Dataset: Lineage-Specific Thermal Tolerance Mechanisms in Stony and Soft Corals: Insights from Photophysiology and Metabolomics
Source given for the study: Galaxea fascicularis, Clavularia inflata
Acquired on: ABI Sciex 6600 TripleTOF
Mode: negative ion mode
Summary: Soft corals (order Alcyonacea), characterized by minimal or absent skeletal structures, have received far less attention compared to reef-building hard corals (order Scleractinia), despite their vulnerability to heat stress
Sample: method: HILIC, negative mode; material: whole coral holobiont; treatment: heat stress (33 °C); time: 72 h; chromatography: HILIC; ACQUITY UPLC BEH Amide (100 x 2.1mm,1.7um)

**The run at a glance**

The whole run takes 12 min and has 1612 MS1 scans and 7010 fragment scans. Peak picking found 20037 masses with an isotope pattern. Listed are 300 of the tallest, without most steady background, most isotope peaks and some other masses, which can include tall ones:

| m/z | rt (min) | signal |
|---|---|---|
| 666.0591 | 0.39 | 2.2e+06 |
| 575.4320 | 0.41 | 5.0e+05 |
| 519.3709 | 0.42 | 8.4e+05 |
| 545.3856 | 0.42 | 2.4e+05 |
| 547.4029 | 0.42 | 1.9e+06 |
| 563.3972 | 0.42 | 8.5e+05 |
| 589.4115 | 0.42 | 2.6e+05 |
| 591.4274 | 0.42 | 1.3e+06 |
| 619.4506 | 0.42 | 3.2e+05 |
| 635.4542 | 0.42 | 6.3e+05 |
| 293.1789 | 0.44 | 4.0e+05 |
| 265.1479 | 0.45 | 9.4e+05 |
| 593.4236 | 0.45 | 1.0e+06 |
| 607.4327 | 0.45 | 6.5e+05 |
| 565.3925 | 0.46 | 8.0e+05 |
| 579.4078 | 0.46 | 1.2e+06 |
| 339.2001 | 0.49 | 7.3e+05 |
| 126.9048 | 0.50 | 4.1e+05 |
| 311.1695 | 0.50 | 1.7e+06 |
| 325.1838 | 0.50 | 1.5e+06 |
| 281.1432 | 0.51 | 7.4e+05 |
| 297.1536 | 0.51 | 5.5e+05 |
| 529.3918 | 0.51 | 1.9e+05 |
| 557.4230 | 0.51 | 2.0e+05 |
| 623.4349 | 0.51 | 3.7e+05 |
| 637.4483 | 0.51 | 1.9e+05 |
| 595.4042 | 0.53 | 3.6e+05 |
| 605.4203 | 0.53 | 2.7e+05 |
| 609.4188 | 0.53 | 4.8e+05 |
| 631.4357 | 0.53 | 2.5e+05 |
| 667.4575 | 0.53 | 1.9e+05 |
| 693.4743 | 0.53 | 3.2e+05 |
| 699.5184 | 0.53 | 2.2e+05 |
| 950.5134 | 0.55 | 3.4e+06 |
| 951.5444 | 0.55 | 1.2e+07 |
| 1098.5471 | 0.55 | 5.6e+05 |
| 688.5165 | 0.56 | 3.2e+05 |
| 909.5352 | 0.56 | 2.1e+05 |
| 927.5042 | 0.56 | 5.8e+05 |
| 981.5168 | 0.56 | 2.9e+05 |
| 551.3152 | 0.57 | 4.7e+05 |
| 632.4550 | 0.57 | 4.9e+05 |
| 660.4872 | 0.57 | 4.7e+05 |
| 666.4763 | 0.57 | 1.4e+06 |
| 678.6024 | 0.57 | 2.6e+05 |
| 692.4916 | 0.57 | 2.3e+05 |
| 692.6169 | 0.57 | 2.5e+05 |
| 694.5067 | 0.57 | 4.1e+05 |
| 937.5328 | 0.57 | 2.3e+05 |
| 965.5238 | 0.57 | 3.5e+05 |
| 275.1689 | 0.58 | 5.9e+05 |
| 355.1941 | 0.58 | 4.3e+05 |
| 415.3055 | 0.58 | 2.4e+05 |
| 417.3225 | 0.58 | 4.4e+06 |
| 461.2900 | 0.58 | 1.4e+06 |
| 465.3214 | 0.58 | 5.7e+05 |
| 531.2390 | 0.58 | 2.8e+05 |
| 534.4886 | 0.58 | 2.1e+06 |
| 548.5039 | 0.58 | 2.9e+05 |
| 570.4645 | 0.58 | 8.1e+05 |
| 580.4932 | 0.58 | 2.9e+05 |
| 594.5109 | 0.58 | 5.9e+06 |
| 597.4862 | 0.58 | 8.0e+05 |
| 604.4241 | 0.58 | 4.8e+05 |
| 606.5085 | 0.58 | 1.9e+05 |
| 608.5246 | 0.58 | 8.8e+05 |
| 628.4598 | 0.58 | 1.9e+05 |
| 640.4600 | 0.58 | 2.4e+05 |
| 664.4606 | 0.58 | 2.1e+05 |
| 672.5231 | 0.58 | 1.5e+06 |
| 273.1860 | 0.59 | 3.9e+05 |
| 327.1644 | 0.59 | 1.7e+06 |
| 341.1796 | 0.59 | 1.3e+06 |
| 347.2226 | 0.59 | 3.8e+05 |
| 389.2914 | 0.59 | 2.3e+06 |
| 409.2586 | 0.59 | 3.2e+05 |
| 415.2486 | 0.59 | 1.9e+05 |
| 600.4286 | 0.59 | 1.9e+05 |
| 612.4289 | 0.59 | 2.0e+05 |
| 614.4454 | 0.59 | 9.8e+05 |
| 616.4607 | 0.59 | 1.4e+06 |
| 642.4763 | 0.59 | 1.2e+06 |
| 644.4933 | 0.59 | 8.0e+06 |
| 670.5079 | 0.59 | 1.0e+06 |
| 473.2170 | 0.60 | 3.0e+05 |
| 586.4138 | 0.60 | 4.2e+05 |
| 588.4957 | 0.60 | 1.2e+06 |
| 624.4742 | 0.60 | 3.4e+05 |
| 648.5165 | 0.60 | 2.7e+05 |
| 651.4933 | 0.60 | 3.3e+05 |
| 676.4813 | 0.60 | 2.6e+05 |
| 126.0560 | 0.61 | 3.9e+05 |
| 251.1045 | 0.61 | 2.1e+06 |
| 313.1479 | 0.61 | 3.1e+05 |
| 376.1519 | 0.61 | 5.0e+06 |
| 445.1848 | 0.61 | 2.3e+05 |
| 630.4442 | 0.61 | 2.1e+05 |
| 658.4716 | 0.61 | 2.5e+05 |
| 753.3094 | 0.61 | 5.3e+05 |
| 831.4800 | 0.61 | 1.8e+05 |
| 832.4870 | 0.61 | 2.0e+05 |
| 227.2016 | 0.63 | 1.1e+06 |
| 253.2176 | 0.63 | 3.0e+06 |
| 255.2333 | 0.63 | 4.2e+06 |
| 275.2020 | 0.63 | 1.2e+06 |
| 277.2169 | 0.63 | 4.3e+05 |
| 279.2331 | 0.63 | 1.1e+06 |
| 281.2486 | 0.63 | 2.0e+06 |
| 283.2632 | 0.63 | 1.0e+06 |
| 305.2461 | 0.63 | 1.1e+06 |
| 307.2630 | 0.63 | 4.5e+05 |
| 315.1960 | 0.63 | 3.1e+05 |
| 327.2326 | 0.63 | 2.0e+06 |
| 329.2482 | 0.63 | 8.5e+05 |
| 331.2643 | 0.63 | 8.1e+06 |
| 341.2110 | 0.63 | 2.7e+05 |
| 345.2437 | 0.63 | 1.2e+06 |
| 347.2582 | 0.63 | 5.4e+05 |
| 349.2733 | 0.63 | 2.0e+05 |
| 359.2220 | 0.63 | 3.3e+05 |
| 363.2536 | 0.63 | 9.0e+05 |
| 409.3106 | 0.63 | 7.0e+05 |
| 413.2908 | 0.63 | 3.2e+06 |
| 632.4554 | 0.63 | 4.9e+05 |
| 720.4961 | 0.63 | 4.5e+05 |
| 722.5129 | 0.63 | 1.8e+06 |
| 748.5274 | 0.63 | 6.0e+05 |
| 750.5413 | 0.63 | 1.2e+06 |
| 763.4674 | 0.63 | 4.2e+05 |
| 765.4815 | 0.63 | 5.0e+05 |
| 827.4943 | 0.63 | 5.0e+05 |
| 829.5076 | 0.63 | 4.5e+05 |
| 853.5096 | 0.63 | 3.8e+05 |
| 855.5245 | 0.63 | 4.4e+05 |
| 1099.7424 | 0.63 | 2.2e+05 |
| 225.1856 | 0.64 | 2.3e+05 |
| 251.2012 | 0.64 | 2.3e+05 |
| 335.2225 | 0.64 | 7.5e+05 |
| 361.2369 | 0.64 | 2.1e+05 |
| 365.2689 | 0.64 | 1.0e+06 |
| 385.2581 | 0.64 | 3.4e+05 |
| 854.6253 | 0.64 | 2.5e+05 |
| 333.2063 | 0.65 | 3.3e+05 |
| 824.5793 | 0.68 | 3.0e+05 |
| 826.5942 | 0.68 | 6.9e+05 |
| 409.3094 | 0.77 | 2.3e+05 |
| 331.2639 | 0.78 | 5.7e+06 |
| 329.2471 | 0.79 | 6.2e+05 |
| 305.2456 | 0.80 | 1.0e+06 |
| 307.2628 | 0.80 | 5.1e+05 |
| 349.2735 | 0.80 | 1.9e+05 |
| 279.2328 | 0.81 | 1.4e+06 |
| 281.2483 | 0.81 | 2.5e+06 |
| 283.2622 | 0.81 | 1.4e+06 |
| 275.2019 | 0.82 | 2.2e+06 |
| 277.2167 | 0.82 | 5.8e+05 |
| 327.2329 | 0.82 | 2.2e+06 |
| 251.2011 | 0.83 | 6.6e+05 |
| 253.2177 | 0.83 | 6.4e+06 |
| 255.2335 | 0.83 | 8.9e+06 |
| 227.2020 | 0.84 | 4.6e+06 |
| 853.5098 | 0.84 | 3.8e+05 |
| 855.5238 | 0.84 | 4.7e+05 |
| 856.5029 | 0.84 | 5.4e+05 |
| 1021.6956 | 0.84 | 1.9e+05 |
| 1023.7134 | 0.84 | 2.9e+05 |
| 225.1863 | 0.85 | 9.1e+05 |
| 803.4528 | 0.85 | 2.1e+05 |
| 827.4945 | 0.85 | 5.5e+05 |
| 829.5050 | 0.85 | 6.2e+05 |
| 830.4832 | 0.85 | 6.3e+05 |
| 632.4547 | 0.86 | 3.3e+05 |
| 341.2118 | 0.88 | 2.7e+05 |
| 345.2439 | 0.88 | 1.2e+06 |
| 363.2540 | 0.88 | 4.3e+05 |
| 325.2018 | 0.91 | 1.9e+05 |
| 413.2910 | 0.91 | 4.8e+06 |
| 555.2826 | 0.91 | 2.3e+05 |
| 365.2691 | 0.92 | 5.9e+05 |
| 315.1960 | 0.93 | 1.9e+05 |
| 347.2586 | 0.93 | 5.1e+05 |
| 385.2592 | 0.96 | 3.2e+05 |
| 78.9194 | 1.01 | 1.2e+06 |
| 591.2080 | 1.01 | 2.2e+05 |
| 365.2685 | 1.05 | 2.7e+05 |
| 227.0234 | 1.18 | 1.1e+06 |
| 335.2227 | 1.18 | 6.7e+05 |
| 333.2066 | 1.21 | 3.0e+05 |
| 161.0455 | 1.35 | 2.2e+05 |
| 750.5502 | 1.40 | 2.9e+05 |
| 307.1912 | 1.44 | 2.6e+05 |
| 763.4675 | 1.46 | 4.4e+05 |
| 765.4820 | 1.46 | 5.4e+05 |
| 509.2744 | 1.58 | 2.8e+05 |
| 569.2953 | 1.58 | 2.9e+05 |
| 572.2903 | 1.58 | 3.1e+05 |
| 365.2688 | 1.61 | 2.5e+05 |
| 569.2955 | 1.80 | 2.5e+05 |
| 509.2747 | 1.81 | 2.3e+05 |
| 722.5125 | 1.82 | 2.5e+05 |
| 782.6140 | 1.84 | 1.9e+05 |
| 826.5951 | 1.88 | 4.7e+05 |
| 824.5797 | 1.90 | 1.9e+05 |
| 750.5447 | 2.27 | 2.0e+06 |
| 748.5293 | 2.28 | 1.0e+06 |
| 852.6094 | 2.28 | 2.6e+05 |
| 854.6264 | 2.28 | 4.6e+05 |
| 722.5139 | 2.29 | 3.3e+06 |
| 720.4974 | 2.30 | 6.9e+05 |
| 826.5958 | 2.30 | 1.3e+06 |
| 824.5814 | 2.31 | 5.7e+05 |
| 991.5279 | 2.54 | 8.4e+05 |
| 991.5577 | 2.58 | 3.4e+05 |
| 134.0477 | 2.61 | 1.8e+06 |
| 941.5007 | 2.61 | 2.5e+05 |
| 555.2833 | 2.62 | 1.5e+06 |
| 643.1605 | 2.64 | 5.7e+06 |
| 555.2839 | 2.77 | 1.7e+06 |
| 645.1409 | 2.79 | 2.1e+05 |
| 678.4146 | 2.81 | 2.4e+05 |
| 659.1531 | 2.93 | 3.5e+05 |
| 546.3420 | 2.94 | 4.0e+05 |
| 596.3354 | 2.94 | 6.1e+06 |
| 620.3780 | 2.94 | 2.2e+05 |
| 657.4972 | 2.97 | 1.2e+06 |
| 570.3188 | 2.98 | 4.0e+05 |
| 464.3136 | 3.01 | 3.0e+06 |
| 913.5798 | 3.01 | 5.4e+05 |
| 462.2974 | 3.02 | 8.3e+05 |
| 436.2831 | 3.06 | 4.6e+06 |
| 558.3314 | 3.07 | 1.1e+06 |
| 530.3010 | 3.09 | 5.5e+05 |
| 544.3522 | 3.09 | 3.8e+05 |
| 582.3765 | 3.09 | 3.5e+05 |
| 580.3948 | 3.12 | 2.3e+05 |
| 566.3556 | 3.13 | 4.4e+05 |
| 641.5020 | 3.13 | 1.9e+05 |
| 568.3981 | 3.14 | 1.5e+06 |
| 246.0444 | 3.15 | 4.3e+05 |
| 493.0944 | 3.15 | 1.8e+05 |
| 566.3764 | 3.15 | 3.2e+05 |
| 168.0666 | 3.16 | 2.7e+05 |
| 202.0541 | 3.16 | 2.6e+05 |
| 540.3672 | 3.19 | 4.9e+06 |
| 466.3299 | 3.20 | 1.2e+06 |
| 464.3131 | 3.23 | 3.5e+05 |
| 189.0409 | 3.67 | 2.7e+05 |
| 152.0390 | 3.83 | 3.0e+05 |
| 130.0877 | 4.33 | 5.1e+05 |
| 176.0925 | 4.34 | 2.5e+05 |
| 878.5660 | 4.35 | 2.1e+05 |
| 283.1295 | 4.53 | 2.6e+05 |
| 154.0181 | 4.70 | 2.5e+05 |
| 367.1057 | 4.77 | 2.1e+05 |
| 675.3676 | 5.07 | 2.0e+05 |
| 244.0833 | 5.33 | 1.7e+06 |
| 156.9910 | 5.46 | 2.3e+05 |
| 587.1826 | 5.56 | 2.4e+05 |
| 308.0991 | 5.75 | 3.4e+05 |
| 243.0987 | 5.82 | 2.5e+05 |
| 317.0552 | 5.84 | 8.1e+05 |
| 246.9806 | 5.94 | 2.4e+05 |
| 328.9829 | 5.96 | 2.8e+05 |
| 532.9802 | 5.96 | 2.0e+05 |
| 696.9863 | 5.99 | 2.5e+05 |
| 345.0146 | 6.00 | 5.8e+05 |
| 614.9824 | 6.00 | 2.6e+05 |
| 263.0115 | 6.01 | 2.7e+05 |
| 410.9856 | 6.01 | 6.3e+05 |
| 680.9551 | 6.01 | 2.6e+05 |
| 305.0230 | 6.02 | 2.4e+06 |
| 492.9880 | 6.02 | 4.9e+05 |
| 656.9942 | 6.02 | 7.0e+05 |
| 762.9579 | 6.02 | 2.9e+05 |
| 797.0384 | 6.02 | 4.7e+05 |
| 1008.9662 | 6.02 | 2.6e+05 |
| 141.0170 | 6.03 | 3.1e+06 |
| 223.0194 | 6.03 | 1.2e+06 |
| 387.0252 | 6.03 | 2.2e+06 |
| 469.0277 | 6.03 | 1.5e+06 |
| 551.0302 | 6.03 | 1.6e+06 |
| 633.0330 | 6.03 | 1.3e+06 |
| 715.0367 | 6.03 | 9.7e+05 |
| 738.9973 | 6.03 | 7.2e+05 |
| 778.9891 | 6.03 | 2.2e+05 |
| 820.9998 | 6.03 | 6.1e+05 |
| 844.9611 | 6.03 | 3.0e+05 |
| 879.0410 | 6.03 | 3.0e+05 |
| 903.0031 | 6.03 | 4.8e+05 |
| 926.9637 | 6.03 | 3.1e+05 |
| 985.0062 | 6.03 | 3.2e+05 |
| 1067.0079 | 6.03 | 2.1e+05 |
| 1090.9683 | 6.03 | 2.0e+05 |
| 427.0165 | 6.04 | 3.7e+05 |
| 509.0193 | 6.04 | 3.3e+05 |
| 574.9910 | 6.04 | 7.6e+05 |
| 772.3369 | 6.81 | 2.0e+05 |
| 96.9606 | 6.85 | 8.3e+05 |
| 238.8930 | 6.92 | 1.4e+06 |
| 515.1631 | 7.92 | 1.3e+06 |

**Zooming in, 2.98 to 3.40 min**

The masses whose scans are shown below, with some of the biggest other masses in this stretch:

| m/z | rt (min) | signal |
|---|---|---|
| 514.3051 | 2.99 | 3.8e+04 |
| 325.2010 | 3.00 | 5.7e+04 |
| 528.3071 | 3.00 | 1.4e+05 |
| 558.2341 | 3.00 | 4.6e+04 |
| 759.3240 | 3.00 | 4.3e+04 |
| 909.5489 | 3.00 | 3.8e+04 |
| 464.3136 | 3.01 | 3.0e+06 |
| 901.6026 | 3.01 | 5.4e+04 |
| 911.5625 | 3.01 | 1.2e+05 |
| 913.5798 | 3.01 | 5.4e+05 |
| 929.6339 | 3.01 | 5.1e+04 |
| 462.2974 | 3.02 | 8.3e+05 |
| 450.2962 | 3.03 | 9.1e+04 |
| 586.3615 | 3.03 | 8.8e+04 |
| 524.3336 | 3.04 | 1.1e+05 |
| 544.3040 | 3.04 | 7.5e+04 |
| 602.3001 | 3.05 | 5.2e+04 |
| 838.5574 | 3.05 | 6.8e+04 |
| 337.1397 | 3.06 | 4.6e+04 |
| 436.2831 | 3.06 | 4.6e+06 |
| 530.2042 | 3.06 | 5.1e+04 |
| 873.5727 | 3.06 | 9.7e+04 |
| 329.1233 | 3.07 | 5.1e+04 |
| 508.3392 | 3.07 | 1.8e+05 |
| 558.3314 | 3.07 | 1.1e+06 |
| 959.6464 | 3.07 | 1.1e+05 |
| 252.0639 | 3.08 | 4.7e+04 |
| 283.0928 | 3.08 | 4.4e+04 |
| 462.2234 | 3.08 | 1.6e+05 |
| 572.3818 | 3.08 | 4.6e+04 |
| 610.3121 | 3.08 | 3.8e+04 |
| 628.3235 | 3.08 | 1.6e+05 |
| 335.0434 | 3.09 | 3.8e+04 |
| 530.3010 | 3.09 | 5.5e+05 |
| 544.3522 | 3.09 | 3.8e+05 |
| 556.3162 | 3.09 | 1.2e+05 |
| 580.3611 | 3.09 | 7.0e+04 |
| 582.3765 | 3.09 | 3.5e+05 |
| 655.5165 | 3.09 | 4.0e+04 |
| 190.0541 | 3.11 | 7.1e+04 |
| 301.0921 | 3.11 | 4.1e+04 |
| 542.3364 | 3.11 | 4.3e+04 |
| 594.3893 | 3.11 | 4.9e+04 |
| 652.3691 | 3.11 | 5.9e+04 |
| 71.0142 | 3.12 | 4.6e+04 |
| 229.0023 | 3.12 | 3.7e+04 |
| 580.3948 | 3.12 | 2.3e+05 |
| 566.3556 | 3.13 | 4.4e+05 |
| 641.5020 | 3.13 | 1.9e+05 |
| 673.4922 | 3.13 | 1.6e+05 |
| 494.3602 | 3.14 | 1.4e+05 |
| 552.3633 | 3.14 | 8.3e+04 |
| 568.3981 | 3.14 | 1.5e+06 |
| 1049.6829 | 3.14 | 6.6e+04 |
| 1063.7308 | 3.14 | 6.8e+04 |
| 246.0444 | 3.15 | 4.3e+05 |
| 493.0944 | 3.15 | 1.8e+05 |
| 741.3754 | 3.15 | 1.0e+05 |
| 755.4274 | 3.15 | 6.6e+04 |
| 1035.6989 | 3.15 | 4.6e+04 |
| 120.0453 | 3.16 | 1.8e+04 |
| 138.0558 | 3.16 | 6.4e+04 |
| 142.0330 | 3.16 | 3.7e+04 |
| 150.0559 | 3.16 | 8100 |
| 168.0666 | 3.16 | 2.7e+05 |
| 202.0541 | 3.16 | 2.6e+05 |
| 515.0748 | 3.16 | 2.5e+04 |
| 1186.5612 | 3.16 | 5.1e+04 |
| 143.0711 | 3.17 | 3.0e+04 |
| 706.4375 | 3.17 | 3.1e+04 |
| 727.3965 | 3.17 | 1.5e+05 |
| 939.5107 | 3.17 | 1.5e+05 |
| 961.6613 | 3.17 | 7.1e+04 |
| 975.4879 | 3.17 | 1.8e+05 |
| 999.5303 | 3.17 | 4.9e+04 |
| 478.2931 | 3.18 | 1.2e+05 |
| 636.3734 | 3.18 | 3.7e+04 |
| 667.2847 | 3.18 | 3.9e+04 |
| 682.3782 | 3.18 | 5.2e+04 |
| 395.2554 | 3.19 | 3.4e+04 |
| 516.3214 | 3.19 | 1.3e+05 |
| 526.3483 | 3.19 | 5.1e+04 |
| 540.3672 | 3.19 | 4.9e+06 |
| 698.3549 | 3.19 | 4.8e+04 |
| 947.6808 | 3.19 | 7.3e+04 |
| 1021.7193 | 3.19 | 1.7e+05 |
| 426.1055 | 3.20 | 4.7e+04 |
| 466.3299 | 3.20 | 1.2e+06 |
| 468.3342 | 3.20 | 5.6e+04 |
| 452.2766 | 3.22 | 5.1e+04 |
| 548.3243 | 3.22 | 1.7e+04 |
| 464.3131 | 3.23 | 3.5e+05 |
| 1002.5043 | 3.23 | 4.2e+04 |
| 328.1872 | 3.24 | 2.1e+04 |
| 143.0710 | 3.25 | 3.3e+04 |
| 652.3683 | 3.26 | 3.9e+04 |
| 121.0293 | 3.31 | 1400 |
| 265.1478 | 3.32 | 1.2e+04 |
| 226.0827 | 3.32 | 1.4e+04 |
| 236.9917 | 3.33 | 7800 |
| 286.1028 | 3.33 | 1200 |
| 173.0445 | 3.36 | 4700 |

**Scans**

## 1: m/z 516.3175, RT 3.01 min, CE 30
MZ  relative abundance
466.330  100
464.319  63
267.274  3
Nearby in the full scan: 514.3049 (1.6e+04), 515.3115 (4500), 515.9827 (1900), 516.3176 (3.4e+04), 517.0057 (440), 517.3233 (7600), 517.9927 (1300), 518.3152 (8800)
Candidate ion formulas, none certain: C30H46NO4S-, score 0.08.

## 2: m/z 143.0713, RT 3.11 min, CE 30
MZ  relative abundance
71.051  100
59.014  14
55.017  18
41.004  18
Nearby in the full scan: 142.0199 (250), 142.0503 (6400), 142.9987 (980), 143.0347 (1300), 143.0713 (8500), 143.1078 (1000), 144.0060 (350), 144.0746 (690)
The ion is C7H11O3-. Confidence 1.00.
Peak formulas, by exact mass: 71.051 = C4H7O- loss of C3H4O2; 59.014 = C2H3O2- loss of C5H8O; 41.004 = C2HO- loss of C5H10O2

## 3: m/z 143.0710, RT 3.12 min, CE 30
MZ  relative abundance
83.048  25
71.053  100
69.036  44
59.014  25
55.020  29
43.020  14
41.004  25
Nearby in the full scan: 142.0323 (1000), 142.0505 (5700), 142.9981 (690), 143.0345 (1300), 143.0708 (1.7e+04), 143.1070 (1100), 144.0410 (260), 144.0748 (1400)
The ion is C7H11O3-.

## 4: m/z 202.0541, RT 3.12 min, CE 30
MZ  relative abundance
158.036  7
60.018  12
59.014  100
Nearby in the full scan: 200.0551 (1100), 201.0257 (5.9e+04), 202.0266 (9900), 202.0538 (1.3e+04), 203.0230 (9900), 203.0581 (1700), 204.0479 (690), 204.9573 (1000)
Low-mass fragments fit 59.014 C2H3O2-. Candidate ion formulas, none certain: C8H12NO3S-, score 0.66. Top candidate: [M-H]- of C8H13NO3S.

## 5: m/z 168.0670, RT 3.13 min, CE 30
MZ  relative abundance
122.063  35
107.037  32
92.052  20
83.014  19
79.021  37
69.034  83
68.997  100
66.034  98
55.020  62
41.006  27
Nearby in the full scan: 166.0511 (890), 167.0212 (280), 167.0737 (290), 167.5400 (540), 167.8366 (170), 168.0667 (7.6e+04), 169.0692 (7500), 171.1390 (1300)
Best ion formula, uncertain: C8H10NO3-. Confidence 0.64.
Peak formulas, by exact mass: 107.037 = C6H5NO-•; 83.014 = C4H3O2- loss of C4H7NO; 69.034 = C4H5O- loss of C4H5NO2; 68.997 = C3HO2- loss of C5H9NO; 66.034 = C4H4N- loss of C4H6O3; 55.020 = C3H3O- loss of C5H7NO2

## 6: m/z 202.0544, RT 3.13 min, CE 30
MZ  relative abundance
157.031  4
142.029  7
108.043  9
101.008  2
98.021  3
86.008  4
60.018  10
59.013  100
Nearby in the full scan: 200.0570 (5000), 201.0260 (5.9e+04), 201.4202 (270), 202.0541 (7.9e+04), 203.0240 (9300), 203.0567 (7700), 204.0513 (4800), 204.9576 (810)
Low-mass fragments fit 59.013 C2H3O2-. Candidate ion formulas, none certain: C8H12NO3S-, score 0.42.

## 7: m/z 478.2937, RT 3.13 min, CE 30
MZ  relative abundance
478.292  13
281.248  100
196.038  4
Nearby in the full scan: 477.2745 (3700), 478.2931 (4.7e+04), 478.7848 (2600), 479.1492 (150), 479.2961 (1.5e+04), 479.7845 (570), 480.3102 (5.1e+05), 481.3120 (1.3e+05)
Ion C23H45NO7P-, likely [M-H]- of C23H46NO7P; structure open. Confidence 0.99. Likely class: Glycerophospholipids.
Peak formulas, by exact mass: 478.292 = precursor; 281.248 = C18H33O2- loss of C5H12NO5P

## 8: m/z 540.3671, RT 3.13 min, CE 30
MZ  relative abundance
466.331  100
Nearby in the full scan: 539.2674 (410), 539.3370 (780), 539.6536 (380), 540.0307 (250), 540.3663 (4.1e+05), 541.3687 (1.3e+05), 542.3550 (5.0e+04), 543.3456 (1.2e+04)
Best ion formula, uncertain: C26H55NO8P-. Confidence 0.79. Likely class: Glycerophospholipids.
Peak formulas, by exact mass: 466.331 = C23H49NO6P- loss of C3H6O2

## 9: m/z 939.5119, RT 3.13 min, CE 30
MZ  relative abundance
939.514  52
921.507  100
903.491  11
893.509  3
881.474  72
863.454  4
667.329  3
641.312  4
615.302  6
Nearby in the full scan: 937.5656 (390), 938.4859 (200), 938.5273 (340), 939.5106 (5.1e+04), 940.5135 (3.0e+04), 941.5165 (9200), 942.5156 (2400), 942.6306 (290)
Losses from the precursor: H2O to 921.507, 2 H2O to 903.491.

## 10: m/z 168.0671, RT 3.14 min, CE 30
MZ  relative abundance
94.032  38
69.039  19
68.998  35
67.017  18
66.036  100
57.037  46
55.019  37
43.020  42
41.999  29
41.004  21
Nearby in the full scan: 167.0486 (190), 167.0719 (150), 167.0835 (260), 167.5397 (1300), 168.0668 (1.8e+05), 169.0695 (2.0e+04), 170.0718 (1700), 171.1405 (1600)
Best ion formula, uncertain: C8H10NO3-. Much of the strong signal is not assigned to this ion.

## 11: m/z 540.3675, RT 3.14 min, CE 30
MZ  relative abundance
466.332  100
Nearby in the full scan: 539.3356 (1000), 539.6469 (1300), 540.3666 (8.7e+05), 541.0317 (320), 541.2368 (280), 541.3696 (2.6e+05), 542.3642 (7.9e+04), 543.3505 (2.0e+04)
Best ion formula, uncertain: C26H55NO8P-. Confidence 0.79. Likely class: Glycerophospholipids.
Peak formulas, by exact mass: 466.332 = C23H49NO6P- loss of C3H6O2

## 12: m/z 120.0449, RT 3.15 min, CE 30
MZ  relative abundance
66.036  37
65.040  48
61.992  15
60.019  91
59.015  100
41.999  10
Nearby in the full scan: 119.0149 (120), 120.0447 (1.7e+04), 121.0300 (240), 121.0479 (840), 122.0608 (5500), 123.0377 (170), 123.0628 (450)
The ion is C7H6NO-. This ion alone may not settle the call. Much of the strong signal is not assigned to this ion.

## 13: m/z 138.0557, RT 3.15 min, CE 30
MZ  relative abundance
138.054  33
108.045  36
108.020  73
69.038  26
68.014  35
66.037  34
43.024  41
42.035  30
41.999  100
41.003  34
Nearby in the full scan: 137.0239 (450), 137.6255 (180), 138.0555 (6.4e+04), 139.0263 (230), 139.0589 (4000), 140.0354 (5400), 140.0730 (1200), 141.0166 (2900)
The ion is C7H8NO2-. Confidence 0.92.
Peak formulas, by exact mass: 108.045 = C6H6NO- loss of CH2O; 68.014 = C3H2NO- loss of C4H6O; 42.035 = C2H4N- loss of C5H4O2; 41.999 = CNO- loss of C6H8O; 41.003 = C2HO- loss of C5H7NO

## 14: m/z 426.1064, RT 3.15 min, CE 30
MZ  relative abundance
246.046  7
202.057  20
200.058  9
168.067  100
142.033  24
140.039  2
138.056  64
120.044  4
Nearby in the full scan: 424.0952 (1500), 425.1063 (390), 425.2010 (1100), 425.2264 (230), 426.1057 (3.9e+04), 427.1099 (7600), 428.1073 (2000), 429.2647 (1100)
Candidate ion formulas, none certain: C15H24NO11S-, score 0.44.

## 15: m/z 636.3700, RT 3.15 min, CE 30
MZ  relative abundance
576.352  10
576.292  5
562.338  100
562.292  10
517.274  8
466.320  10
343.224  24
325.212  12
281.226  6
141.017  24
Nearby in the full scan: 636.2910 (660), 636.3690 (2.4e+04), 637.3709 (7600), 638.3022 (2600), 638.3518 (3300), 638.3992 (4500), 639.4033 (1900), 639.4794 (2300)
Candidate ion formulas, none certain: C29H54N3O12-, score 0.14.

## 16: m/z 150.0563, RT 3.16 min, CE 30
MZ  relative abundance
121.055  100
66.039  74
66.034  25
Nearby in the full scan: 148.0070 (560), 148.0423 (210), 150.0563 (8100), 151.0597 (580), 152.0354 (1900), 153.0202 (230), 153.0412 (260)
Best ion formula, uncertain: C8H8NO2-. This ion alone may not settle the call.

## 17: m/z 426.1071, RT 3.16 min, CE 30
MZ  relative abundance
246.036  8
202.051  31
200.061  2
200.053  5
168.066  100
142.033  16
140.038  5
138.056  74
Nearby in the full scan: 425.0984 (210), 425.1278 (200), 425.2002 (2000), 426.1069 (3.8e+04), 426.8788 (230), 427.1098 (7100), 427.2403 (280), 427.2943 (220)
Candidate ion formulas, none certain: C15H24NO11S-, score 0.58. Top candidate: [M-H]- of C15H25NO11S. Assuming C15H24NO11S-: fragment formulas: 202.051 C11H8NO3-, 200.053 C12H10NS-, 168.066 C8H10NO3-, 142.033 C6H8NOS-, 140.038 C3H10NO3S-, 138.056 C7H8NO2-.

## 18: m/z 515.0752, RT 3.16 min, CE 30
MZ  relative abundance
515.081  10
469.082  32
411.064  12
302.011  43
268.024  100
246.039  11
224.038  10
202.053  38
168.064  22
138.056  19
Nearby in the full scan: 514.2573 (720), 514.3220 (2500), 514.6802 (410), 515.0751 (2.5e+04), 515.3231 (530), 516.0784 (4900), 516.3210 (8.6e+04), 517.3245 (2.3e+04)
Candidate ion formulas, none certain: C15H23N4O12S2-, score 0.15.

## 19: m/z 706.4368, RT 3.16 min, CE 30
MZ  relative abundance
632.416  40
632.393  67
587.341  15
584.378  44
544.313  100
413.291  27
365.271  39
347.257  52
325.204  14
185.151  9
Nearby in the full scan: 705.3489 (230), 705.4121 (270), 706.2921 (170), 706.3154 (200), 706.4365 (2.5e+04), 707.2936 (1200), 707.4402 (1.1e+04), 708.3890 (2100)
Best formula C38H55F2N9O2 as [M-H]-; not identified further.
Peak formulas, by exact mass: 632.393 = C36H48F2N7O- loss of C2H6N2O; 413.291 = C24H37N4O2-; 185.151 = C7H17N6-

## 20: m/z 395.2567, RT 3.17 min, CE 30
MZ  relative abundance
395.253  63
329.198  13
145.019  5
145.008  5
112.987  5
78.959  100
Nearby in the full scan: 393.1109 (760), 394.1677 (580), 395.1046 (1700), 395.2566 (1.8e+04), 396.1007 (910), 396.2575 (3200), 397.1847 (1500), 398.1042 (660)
Candidate ion formulas, none certain: C19H40O6P-, score 0.63. Top candidate: [M-H]- of C19H41O6P.

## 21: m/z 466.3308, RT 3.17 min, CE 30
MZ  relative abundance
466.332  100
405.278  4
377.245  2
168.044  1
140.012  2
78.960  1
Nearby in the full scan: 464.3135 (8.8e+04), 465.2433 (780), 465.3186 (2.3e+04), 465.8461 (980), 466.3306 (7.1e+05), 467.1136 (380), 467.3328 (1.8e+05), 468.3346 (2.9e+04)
Comes out with scan 8, whose fragments include this mass, so it may be a piece formed before the scan. Going by this scan only: Tentatively the lipid LPE O-18:0 (C23H50NO6P, [M-H]-). Confidence 0.58.
Peak formulas, by exact mass: 466.332 = precursor; 405.278 = C21H42O5P- loss of C2H7NO; 377.245 = C19H38O5P- loss of C4H11NO; 168.044 = C4H11NO4P-; 140.012 = C2H7NO4P-; 78.960 = O3P-

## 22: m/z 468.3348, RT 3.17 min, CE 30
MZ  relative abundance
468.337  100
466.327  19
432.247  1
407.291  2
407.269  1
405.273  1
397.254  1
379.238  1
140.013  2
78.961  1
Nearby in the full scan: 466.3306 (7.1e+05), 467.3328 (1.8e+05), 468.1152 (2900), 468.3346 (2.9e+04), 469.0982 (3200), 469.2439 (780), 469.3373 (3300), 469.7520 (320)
Best ion formula, uncertain: C23H49NO6P-. What was isolated is the M+2 isotope of that ion. Confidence 0.54.

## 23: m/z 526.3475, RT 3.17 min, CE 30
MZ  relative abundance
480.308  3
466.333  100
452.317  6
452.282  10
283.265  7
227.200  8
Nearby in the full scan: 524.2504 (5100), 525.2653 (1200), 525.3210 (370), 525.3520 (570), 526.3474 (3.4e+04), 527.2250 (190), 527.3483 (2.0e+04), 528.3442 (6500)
Elutes with scan 21, and the two masses fit one molecule, C23H50NO6P, as [M-H]- there and [M+CH3COO]- here. Tentatively the lipid LPE O-18:0 (C23H50NO6P, [M+CH3COO]-). This ion alone may not settle the call. Confidence 0.53.
Peak formulas, by exact mass: 466.333 = C23H49NO6P- loss of C2H4O2; 452.317 = C22H47NO6P- loss of C3H6O2; 283.265 = C18H35O2-; 227.200 = C14H27O2-

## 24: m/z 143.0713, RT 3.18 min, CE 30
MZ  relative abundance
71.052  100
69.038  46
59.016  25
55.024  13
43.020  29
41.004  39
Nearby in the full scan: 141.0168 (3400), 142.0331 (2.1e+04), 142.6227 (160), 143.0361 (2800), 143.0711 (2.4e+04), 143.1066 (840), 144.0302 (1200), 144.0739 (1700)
The ion is C7H11O3-. This scan alone may not settle the call.

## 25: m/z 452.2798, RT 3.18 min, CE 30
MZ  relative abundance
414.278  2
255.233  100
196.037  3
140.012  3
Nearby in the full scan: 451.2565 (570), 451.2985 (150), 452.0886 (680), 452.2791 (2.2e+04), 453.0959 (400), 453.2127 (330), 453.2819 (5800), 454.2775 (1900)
Probably LPE 16:0, C21H44NO7P, as [M-H]-. Confidence 0.77.
Peak formulas, by exact mass: 255.233 = C16H31O2- loss of C5H12NO5P

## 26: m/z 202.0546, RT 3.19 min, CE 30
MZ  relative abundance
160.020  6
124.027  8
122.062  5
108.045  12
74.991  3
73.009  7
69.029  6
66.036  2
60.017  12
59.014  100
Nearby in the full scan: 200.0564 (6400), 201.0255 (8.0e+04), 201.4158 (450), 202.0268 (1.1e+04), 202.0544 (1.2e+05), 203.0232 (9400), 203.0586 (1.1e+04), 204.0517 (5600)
Candidate ion formulas, none certain: C8H12NO3S-, score 0.63. Top candidate: [M-H]- of C8H13NO3S. Assuming C8H12NO3S-: assigned ions: 108.045 C6H6NO-, 59.014 C2H3O2-.

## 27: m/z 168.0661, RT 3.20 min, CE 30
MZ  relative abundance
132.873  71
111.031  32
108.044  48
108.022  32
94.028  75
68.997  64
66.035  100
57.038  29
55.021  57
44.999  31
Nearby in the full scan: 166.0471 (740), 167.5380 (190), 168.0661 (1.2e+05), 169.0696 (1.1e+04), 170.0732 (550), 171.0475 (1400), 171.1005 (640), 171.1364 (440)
Best ion formula, uncertain: C8H10NO3-. This scan alone may not settle the call.

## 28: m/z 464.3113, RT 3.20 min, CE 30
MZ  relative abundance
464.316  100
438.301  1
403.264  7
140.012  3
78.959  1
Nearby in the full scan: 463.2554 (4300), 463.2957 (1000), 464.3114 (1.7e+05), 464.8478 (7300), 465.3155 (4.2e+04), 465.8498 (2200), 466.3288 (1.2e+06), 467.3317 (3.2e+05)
Probably LPE O-18:1, C23H48NO6P, as [M-H]-. Confidence 0.82.
Peak formulas, by exact mass: 464.316 = precursor; 438.301 = C21H45NO6P- loss of C2H2; 403.264 = C21H40O5P- loss of C2H7NO; 140.012 = C2H7NO4P-; 78.959 = O3P-

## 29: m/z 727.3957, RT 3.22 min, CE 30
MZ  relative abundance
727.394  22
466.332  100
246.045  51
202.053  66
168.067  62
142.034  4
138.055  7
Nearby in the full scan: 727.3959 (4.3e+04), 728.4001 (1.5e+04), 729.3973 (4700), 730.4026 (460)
Candidate ion formulas, none certain: C44H59N2O3S2-, score 0.31.

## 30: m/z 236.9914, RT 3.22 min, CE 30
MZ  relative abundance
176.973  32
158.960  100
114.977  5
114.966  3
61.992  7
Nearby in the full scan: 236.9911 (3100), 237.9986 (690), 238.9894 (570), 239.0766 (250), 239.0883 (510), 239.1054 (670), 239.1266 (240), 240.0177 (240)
Likely inorganic or metal-containing ion. Confidence 0.80.

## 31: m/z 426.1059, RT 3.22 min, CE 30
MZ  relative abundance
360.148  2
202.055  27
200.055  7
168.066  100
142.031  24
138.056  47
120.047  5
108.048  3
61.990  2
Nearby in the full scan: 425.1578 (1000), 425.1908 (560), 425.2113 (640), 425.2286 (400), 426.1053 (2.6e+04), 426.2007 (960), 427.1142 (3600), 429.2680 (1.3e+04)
Low-mass fragments fit 138.056 C7H8NO2-. Candidate ion formulas, none certain: C15H24NO11S-, score 0.25.

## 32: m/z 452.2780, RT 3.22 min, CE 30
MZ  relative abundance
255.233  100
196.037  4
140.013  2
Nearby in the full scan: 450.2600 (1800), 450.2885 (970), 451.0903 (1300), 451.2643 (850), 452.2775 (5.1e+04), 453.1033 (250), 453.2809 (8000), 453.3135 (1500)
Level 3: LPE 16:0 | C21H44NO7P | [M-H]-.
Peak formulas, by exact mass: 255.233 = C16H31O2- loss of C5H12NO5P

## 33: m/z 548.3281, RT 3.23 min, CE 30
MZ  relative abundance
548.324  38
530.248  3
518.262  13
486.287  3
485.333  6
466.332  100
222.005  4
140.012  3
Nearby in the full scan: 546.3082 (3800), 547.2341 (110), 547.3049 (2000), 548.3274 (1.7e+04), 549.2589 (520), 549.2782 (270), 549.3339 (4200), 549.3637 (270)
Candidate ion formulas, none certain: C27H50NO8S-, score 0.11.

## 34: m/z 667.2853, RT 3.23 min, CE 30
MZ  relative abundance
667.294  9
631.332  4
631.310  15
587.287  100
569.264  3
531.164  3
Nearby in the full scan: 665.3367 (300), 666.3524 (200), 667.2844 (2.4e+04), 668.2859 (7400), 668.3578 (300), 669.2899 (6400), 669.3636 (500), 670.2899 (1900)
Losses from the precursor: HCl to 631.310. Candidate ion formulas, none certain: C27H53ClO14P-, score 0.09.

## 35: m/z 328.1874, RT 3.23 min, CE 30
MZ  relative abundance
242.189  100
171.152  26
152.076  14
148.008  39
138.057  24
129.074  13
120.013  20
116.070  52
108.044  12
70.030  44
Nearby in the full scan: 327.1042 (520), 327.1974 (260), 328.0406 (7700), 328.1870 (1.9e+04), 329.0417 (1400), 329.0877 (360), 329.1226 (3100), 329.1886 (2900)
Best ion formula, uncertain: C15H26N3O5-.

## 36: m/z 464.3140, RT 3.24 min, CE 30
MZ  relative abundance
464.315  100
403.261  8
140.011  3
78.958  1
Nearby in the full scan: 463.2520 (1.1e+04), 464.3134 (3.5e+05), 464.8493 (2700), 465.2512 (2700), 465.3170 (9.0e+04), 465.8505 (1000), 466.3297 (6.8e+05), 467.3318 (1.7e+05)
Probably LPE O-18:1, C23H48NO6P, as [M-H]-. Confidence 0.82.
Peak formulas, by exact mass: 464.315 = precursor; 403.261 = C21H40O5P- loss of C2H7NO; 140.011 = C2H7NO4P-; 78.958 = O3P-

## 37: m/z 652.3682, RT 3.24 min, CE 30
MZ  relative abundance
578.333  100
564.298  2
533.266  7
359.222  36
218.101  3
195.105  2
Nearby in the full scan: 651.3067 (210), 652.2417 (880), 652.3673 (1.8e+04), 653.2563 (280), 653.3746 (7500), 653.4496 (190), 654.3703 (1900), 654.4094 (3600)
Best ion formula, uncertain: C34H54NO11-. Confidence 0.57.
Peak formulas, by exact mass: 578.333 = C31H48NO9- loss of C3H6O2; 359.222 = C22H31O4-

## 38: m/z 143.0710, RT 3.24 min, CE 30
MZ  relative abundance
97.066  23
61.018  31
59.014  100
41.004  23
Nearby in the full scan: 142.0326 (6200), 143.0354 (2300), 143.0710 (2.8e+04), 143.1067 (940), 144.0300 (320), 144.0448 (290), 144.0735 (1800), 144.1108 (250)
The ion is C7H11O3-. Confidence 0.99.
Peak formulas, by exact mass: 97.066 = C6H9O- loss of CH2O2; 59.014 = C2H3O2- loss of C5H8O; 41.004 = C2HO- loss of C5H10O2

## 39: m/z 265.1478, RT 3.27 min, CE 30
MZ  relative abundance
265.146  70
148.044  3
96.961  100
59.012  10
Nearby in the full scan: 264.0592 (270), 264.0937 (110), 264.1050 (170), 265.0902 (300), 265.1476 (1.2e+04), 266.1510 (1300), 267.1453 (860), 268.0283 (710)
Ion C12H25O4S-, likely [M-H]- of C12H26O4S; structure open. Confidence 0.91.
Possible structures for C12H26O4S [M-H]- (probability): 15% Dodecyl sulfate, CCCCCCCCCCCCOS(=O)(=O)O; 85% something else
Peak formulas, by exact mass: 265.146 = precursor; 96.961 = HO4S- loss of C12H24

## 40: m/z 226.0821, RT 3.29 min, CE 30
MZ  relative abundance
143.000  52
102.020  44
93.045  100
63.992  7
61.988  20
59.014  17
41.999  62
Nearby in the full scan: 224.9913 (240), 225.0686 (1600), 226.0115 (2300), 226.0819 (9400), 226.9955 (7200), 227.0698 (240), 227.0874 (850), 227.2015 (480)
The ion is C9H12N3O4-. Confidence 0.96.
Peak formulas, by exact mass: 102.020 = C3H4NO3- loss of C6H8N2O; 93.045 = C5H5N2- loss of C4H7NO4; 59.014 = C2H3O2- loss of C7H9N3O2; 41.999 = CNO- loss of C8H12N2O3

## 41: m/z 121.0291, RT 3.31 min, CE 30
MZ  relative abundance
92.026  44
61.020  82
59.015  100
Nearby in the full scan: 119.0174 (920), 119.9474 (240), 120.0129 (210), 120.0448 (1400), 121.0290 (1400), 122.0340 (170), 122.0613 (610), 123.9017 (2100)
Best ion formula, uncertain: C7H5O2-.

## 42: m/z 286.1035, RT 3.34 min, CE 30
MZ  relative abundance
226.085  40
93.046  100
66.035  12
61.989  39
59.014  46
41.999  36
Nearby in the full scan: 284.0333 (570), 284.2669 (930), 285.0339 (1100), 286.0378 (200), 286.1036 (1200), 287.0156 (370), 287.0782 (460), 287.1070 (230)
The ion is C11H16N3O6-. Confidence 0.99.
Peak formulas, by exact mass: 93.046 = C5H5N2- loss of C6H11NO6; 66.035 = C4H4N-; 59.014 = C2H3O2-; 41.999 = CNO-

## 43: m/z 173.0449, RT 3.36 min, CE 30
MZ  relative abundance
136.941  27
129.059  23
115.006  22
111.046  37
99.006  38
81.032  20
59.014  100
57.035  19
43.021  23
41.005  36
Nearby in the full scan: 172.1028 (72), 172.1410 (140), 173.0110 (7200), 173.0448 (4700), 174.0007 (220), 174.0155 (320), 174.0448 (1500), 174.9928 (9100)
The ion is C7H9O5-. Much of the strong signal is not assigned to this ion. The spectrum may be mixed.

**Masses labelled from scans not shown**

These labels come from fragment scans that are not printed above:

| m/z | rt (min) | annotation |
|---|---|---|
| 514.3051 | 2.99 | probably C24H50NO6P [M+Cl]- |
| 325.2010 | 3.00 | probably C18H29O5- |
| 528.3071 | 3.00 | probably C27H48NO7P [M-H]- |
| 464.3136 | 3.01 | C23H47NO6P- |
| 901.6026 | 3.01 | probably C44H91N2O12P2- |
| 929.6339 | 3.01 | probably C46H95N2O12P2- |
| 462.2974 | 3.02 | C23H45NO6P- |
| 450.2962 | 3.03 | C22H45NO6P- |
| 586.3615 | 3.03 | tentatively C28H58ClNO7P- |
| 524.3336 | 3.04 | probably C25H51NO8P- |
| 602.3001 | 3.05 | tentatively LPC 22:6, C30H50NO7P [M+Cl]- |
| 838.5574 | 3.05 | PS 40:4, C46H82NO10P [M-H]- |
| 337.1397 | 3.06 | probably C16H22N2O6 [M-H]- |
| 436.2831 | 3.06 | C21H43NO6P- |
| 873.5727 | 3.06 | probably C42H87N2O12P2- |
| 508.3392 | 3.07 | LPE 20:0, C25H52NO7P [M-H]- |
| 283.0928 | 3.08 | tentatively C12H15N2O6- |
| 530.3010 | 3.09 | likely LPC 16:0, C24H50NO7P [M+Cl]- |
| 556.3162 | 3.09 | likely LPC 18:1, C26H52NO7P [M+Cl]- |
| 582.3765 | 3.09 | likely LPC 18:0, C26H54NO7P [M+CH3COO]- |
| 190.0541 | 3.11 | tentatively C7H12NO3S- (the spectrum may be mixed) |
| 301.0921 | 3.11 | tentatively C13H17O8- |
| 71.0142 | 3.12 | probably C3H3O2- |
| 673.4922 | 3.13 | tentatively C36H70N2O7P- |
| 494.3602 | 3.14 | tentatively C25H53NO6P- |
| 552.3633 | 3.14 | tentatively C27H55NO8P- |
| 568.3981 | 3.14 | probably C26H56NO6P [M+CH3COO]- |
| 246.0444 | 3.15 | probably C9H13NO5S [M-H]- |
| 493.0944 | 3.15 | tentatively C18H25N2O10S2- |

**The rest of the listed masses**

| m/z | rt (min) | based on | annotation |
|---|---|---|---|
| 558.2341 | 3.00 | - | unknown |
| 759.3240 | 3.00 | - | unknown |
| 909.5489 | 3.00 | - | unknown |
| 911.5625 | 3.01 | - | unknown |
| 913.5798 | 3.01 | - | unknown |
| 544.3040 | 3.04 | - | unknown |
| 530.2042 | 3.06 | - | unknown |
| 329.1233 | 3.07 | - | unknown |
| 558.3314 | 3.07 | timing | probably [M+Cl]- of the molecule that gives 582.3765 (likely LPC 18:0) |
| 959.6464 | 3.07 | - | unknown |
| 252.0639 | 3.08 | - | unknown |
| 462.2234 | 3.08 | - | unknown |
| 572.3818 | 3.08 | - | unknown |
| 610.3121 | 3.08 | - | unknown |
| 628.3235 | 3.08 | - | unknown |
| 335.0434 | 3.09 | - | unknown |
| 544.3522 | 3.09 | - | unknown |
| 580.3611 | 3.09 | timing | probably [M+CH3COO]- of the molecule that gives 556.3162 (likely LPC 18:1) |
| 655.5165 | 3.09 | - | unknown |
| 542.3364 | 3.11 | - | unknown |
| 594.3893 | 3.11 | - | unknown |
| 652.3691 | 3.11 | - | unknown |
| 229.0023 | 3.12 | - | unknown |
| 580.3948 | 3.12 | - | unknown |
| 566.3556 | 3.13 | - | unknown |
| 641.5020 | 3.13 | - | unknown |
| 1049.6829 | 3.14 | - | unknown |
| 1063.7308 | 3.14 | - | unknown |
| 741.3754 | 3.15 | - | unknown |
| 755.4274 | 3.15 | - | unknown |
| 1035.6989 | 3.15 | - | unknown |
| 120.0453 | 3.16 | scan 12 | probably C7H6NO- (the spectrum may be mixed) |
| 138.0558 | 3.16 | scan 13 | C7H8NO2- |
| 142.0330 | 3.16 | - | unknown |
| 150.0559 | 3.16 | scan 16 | tentatively C8H8NO2- |
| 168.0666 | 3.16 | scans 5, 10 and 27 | tentatively C8H10NO3- |
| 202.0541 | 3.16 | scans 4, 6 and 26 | unknown |
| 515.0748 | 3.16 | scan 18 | unknown |
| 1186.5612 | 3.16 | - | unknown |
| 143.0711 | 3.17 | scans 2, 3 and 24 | C7H11O3- |
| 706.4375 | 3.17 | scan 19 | probably C38H55F2N9O2 [M-H]- |
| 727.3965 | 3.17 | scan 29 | unknown |
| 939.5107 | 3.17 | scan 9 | unknown |
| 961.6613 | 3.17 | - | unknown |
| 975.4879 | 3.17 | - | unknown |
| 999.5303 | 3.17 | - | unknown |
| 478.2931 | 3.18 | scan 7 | probably C23H46NO7P [M-H]- |
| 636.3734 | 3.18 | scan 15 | unknown |
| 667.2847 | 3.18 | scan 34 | unknown |
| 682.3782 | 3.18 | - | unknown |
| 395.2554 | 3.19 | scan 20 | unknown |
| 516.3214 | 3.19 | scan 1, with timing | probably [M+Cl]- of the molecule that gives 540.3672 (tentatively C24H52NO6P) |
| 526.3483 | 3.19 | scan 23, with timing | probably [M+CH3COO]- of the molecule that gives 466.3299 (tentatively LPE O-18:0) |
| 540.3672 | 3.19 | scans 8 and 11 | tentatively C26H55NO8P-, which with 516.3214 fits [M+CH3COO]- of C24H52NO6P |
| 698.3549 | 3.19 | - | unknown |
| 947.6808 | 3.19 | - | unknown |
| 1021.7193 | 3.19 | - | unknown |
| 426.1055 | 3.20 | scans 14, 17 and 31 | unknown |
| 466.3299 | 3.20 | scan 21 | tentatively LPE O-18:0, C23H50NO6P [M-H]- |
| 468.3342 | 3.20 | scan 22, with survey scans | probably an isotope peak of 466.3299 |
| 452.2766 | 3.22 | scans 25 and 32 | likely LPE 16:0, C21H44NO7P [M-H]- |
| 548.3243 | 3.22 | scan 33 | unknown |
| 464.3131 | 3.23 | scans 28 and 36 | likely LPE O-18:1, C23H48NO6P [M-H]- |
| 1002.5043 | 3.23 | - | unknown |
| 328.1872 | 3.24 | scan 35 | tentatively C15H26N3O5- |
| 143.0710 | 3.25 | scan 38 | C7H11O3- |
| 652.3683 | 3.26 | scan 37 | tentatively C34H54NO11- |
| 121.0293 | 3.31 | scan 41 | tentatively C7H5O2- |
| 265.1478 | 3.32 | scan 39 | probably C12H26O4S [M-H]- |
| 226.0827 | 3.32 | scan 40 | C9H12N3O4- |
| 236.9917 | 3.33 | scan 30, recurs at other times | probably an inorganic or metal-containing ion (perhaps background, or a peak's tail) |
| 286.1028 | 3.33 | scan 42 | C11H16N3O6- |
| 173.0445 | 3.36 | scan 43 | probably C7H9O5- (the spectrum may be mixed) |

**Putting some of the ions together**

- At 3.09 min, 2 masses probably come from one molecule, likely LPC 18:0 (C26H54NO7P): 582.3765 [M+CH3COO]- and 558.3314 [M+Cl]-.
- At 3.09 min, 2 masses probably come from one molecule, likely LPC 18:1 (C26H52NO7P): 556.3162 [M+Cl]- and 580.3611 [M+CH3COO]-.
- At 3.19 min, 2 masses probably come from one molecule, C24H52NO6P: 540.3672 [M+CH3COO]- and 516.3214 [M+Cl]-.
- At 3.20 min, 2 masses probably come from one molecule, tentatively LPE O-18:0 (C23H50NO6P): 466.3299 [M-H]- and 526.3483 [M+CH3COO]-.